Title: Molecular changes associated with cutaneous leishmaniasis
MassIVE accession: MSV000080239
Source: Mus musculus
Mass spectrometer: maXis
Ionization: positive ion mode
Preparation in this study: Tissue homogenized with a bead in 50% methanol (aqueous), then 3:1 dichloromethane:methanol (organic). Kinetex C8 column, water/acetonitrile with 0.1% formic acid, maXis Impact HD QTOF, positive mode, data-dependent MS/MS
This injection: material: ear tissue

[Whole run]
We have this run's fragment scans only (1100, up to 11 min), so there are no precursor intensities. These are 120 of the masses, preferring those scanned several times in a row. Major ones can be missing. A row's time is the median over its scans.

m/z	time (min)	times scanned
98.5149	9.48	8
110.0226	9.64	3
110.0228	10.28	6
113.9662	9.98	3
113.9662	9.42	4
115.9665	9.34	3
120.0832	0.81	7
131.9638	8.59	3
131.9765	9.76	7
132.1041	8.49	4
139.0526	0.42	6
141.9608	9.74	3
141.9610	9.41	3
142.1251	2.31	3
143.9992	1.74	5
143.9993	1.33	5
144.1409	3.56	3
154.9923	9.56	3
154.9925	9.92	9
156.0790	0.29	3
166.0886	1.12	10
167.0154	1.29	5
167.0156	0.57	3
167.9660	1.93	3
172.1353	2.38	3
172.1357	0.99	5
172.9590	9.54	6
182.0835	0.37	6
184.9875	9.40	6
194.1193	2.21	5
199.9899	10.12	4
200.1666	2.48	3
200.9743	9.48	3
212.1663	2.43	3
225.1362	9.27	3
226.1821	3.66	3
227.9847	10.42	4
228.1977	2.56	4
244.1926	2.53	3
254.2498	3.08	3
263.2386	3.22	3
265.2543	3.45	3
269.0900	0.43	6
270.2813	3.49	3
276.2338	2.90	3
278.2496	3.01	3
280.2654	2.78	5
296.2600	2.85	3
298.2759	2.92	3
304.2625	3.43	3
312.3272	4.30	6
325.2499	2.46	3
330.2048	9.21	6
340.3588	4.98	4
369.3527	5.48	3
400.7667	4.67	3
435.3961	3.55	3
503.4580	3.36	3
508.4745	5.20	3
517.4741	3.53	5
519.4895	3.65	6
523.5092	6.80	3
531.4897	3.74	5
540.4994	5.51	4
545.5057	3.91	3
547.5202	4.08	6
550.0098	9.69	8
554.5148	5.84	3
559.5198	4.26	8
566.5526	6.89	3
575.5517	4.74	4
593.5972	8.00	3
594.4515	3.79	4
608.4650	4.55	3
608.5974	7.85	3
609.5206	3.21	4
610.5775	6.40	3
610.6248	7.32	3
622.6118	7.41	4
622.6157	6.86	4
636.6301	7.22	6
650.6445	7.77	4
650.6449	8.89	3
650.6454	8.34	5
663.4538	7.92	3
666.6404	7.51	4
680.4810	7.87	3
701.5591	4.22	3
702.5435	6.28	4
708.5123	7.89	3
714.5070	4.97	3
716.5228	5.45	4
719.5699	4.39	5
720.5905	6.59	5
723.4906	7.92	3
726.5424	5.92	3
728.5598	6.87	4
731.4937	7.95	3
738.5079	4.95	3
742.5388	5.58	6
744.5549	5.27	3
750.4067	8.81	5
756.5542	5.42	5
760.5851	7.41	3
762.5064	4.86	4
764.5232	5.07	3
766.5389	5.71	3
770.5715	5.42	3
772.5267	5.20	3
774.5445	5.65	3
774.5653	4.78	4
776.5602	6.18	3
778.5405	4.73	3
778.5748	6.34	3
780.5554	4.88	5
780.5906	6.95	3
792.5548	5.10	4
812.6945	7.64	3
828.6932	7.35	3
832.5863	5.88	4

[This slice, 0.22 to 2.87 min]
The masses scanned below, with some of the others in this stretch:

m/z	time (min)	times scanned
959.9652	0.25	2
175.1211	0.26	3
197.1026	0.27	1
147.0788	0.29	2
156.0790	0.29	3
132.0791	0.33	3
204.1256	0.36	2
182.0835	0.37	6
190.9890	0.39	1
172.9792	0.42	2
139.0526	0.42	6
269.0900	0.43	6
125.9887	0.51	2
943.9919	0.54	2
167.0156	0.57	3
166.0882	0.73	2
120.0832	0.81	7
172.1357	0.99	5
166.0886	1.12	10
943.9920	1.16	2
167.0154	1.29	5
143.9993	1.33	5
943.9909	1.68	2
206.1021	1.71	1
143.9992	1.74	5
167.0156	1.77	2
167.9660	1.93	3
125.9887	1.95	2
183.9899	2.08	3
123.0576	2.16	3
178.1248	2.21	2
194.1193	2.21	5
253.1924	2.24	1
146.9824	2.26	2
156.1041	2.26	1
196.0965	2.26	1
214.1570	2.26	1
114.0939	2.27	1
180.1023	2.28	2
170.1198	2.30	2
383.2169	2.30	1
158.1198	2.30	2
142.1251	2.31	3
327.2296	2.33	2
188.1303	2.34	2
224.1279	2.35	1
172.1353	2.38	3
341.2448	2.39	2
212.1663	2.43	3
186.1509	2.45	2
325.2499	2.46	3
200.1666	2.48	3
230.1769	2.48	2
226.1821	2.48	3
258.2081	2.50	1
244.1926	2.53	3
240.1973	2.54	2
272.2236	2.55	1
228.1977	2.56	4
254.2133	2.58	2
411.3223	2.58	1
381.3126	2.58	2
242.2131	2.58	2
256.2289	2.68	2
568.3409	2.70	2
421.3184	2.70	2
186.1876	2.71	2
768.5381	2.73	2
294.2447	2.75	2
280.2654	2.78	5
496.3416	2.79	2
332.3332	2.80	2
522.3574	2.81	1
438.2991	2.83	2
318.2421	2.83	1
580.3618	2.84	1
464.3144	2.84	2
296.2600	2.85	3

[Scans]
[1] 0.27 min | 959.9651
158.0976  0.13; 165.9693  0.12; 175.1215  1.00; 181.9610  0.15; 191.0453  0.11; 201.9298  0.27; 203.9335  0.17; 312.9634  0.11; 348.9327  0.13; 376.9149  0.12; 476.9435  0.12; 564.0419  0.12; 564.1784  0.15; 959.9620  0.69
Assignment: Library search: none. Formula: undetermined. Low-mass fragments fit 158.0976 C11H12N+.

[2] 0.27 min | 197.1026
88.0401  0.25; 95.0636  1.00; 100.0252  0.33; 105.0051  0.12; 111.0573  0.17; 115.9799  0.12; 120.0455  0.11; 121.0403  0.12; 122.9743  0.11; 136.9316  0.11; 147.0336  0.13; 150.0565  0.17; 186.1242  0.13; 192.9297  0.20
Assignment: Best ion formula, uncertain: C6H14N4NaO2+. This ion alone may not settle the call. Much of the strong signal is not assigned to this ion.

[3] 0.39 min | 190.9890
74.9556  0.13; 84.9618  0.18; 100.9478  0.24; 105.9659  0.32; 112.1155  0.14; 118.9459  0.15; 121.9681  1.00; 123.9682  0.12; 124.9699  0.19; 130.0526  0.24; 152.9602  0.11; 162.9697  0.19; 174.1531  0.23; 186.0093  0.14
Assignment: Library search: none. Formula: undetermined.

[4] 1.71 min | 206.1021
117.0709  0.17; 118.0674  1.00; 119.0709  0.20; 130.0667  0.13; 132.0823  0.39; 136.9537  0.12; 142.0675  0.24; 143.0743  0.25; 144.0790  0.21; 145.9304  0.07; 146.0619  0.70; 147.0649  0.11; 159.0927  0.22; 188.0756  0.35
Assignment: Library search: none. Formula: undetermined. Low-mass fragments fit 132.0823 C9H10N+, 130.0667 C9H8N+, 117.0709 C9H9+.

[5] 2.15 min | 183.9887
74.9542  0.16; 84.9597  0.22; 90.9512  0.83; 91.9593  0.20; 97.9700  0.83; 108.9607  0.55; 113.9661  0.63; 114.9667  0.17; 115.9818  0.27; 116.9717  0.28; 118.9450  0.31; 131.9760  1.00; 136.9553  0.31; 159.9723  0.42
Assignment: Likely inorganic or metal-containing ion.

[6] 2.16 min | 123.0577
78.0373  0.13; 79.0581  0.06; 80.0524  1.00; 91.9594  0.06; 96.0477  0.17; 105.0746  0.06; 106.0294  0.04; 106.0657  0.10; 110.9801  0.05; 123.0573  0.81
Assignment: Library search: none. Formula: undetermined. Neutral losses: HCN to 96.0477, HNCO to 80.0524, CH3NO to 78.0373.

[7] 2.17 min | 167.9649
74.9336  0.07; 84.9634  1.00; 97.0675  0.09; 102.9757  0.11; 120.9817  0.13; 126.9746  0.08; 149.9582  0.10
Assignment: Likely inorganic or metal-containing ion.

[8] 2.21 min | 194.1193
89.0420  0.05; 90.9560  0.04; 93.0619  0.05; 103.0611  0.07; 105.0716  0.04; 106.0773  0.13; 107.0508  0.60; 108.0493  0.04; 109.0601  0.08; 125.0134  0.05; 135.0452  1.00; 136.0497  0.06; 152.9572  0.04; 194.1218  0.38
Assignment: Composition C11H16NO2+; not identified further. A better scan would help confirm this.
Peak assignments: 135.0452 C8H7O2+

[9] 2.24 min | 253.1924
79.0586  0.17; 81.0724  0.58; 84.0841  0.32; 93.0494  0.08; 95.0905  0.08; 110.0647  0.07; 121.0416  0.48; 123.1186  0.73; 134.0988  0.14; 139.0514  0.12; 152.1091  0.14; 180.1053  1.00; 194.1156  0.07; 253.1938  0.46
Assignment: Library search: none. Formula: undetermined.

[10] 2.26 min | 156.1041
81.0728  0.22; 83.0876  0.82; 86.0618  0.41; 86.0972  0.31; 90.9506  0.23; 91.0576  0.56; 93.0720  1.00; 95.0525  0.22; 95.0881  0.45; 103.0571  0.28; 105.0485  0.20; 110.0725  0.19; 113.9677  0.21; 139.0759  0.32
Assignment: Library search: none. Formula: undetermined. Neutral losses: C2H5NO2 to 81.0728. Low-mass fragments fit 86.0972 C5H12N+. Commonly read as 86.0972 (leucine or isoleucine immonium), though other structures fit.

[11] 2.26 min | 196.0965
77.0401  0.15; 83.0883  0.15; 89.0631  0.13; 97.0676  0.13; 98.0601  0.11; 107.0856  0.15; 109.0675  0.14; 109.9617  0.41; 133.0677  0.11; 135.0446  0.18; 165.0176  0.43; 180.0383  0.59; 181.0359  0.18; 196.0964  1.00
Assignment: Best ion formula, uncertain: C10H14NO3+. A better scan would help confirm this. Much of the strong signal is not assigned to this ion.

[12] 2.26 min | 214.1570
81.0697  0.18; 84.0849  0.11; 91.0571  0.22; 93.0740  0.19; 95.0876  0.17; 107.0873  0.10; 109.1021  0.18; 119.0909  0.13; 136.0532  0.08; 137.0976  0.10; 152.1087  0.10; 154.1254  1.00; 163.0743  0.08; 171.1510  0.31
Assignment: Best ion formula, uncertain: C10H20N3O2+. This spectrum alone may not be enough to confirm it. Much of the strong signal is not assigned to this ion.

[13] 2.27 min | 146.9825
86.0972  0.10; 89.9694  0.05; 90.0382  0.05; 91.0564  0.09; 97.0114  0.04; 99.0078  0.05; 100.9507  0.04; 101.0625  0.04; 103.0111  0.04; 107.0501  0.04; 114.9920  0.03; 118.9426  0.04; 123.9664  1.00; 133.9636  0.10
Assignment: Likely inorganic or metal-containing ion. A better scan would help confirm this.

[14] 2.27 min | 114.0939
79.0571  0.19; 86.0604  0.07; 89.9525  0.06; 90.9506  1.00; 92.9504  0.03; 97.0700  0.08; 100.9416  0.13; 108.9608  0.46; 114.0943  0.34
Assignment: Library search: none. Formula: undetermined. Neutral losses: H2O + NH3 to 79.0571.

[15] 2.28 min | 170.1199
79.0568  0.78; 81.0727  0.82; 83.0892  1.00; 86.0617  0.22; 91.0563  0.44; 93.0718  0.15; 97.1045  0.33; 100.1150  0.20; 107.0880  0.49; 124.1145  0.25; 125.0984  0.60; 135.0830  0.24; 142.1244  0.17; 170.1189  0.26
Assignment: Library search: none. Formula: undetermined. Neutral losses: H2O + NH3 to 135.0830, CH3NO to 125.0984, CH2O2 to 124.1145, C3H9NO2 to 79.0568.

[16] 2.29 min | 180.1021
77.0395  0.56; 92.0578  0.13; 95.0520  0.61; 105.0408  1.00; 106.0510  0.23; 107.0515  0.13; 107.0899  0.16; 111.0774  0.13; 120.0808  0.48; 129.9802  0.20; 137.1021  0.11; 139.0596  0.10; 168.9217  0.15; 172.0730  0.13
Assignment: C10H14NO2+; most likely C10H13NO2 as [M+H]+. No structure assigned. Much of the strong signal is not assigned to this ion.

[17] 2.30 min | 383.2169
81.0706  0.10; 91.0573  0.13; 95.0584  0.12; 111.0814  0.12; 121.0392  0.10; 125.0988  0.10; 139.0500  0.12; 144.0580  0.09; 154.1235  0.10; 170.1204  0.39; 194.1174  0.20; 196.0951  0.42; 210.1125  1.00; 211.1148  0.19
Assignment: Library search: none. Formula: undetermined. Low-mass fragments fit 111.0814 C7H11O+, 81.0706 C6H9+.

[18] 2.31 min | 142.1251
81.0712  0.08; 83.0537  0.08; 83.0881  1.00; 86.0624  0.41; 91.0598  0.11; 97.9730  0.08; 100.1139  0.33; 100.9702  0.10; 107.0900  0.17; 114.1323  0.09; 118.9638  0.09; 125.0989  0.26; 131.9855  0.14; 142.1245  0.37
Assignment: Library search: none. Formula: undetermined. Neutral losses: NH3 to 125.0989, C2H2O to 100.1139, C4H8 to 86.0624. Low-mass fragments fit 81.0712 C6H9+.

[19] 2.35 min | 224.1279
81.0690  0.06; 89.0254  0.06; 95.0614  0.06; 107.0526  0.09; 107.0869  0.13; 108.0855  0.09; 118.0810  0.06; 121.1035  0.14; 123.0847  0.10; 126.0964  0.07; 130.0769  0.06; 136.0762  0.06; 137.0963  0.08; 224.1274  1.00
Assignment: Best ion formula, uncertain: C12H18NO3+.

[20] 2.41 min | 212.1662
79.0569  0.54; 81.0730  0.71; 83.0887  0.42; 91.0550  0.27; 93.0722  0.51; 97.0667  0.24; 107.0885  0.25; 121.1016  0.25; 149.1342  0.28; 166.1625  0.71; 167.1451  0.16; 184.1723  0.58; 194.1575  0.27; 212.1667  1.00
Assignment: Best ion formula, uncertain: C12H22NO2+. A better scan would help confirm this. Much of the strong signal is not assigned to this ion.

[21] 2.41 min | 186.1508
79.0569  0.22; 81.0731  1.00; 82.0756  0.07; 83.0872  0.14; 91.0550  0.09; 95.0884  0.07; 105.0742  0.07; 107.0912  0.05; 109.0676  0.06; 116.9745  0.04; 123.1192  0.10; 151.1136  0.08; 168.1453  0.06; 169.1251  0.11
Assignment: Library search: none. Formula: undetermined. Neutral losses: NH3 to 169.1251.

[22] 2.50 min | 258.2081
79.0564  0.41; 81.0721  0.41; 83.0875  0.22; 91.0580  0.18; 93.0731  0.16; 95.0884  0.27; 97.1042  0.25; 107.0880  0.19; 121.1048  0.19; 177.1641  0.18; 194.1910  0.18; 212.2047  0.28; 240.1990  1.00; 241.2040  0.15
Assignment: Best ion formula, uncertain: C14H28NO3+. A better scan would help confirm this. Much of the strong signal is not assigned to this ion.

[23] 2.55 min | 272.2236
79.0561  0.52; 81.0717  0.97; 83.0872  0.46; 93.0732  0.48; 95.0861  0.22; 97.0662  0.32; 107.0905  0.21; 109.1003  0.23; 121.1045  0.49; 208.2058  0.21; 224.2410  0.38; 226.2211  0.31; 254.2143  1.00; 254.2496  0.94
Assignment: Best ion formula, uncertain: C15H30NO3+. This ion alone may not settle the call. Much of the strong signal is not assigned to this ion.

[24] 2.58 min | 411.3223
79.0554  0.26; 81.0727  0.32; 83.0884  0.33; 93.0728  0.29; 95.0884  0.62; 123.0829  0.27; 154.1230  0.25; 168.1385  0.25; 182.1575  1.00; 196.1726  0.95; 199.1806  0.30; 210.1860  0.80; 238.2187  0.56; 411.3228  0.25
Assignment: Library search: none. Formula: undetermined. Low-mass fragments fit 79.0554 C6H7+.

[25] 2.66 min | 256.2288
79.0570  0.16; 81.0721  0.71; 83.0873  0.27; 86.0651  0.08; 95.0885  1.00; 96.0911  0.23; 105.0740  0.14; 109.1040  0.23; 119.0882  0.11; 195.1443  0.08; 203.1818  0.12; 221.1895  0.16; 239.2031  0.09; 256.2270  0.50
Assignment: Best ion formula, uncertain: C15H30NO2+. A better scan would help confirm this. Much of the strong signal is not assigned to this ion.

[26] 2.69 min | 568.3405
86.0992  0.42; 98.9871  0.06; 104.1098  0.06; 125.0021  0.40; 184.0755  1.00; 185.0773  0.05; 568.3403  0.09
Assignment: A weak lead: LPC 22:6, C30H50NO7P, [M+H]+.
Peak assignments: 568.3403 precursor; 184.0755 C12H10NO+

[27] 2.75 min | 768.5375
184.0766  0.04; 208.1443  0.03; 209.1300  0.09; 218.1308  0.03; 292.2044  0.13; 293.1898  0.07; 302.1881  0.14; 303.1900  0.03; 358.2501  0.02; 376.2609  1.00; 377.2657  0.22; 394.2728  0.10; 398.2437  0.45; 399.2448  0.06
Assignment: Best ion formula, uncertain: C42H70N7O6+. This ion alone may not settle the call.
Peak assignments: 376.2609 C21H34N3O3+; 302.1881 C17H24N3O2+; 293.1898 C21H25O+; 209.1300 C11H17N2O2+; 184.0766 C12H10NO+

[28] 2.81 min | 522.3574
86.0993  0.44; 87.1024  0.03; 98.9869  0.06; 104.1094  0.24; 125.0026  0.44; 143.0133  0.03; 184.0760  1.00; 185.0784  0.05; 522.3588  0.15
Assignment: Composition C26H53NO7P+; not identified further. Class: Glycerophospholipids.
Peak assignments: 522.3588 precursor; 184.0760 C12H10NO+

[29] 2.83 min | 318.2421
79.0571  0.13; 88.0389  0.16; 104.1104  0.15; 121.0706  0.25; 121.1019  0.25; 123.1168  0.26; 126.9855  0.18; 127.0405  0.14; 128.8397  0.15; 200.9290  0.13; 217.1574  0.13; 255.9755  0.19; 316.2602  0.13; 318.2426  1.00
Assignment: Best ion formula, uncertain: C20H32NO2+.

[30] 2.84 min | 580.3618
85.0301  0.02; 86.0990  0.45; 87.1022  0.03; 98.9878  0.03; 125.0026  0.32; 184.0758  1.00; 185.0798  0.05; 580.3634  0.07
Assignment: C28H55NO9P+; most likely C28H54NO9P as [M+H]+. No structure assigned. Class: Glycerophospholipids.
Peak assignments: 580.3634 precursor; 184.0758 C12H10NO+

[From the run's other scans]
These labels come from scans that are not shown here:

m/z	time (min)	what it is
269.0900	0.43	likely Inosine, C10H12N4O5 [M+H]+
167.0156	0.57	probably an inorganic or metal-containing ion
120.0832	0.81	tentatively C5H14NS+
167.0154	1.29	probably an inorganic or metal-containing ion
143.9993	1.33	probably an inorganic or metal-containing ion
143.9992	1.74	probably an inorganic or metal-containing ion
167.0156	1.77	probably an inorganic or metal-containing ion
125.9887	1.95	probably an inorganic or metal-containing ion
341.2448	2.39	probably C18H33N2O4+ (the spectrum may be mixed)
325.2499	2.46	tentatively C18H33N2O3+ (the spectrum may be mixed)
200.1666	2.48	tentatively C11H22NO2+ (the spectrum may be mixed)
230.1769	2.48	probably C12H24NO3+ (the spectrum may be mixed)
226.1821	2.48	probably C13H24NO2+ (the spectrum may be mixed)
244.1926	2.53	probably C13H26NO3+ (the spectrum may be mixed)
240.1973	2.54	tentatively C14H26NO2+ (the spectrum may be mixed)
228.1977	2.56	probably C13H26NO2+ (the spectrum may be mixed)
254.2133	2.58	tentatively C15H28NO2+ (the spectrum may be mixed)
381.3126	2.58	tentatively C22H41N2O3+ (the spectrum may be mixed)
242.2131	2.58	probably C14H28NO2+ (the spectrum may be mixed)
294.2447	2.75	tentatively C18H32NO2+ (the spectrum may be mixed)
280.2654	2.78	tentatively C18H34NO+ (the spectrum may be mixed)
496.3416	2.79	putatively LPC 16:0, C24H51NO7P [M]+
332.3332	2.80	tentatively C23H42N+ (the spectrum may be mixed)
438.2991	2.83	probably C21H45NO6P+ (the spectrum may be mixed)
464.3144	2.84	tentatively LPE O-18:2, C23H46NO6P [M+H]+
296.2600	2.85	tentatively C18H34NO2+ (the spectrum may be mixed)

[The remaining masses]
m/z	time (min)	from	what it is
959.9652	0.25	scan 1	not assigned
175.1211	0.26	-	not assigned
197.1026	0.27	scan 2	tentatively C6H14N4NaO2+ (the spectrum may be mixed)
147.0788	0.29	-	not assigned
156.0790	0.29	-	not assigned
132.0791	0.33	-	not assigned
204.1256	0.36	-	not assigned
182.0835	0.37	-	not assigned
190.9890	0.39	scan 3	not assigned
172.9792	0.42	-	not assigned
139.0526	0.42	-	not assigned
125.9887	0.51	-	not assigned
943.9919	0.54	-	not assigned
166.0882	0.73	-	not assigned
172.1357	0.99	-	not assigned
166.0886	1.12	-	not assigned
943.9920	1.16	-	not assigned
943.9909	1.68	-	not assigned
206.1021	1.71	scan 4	not assigned
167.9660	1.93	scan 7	probably an inorganic or metal-containing ion
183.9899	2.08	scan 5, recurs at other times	probably an inorganic or metal-containing ion (perhaps background, or a peak's tail)
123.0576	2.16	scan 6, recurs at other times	not assigned (perhaps background, or a peak's tail)
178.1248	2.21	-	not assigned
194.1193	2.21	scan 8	probably C11H16NO2+
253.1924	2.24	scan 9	not assigned
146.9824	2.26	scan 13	probably an inorganic or metal-containing ion
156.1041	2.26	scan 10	not assigned
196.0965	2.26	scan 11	tentatively C10H14NO3+ (the spectrum may be mixed)
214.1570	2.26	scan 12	tentatively C10H20N3O2+ (the spectrum may be mixed)
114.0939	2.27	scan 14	not assigned
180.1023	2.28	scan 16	probably C10H13NO2 [M+H]+ (the spectrum may be mixed)
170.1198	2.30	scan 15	not assigned
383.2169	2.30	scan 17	not assigned
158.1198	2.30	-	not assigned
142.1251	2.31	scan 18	not assigned
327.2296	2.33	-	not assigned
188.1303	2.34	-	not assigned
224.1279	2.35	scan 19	tentatively C12H18NO3+
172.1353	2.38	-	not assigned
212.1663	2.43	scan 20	tentatively C12H22NO2+ (the spectrum may be mixed)
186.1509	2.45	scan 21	not assigned
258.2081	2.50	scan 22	tentatively C14H28NO3+ (the spectrum may be mixed)
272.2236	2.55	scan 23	tentatively C15H30NO3+ (the spectrum may be mixed)
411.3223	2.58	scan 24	not assigned
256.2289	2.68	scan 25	tentatively C15H30NO2+ (the spectrum may be mixed)
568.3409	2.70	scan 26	tentatively LPC 22:6, C30H50NO7P [M+H]+
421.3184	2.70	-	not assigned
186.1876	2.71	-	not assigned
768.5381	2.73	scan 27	tentatively C42H70N7O6+
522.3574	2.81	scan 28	C26H53NO7P+
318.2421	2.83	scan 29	tentatively C20H32NO2+
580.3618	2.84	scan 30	probably C28H54NO9P [M+H]+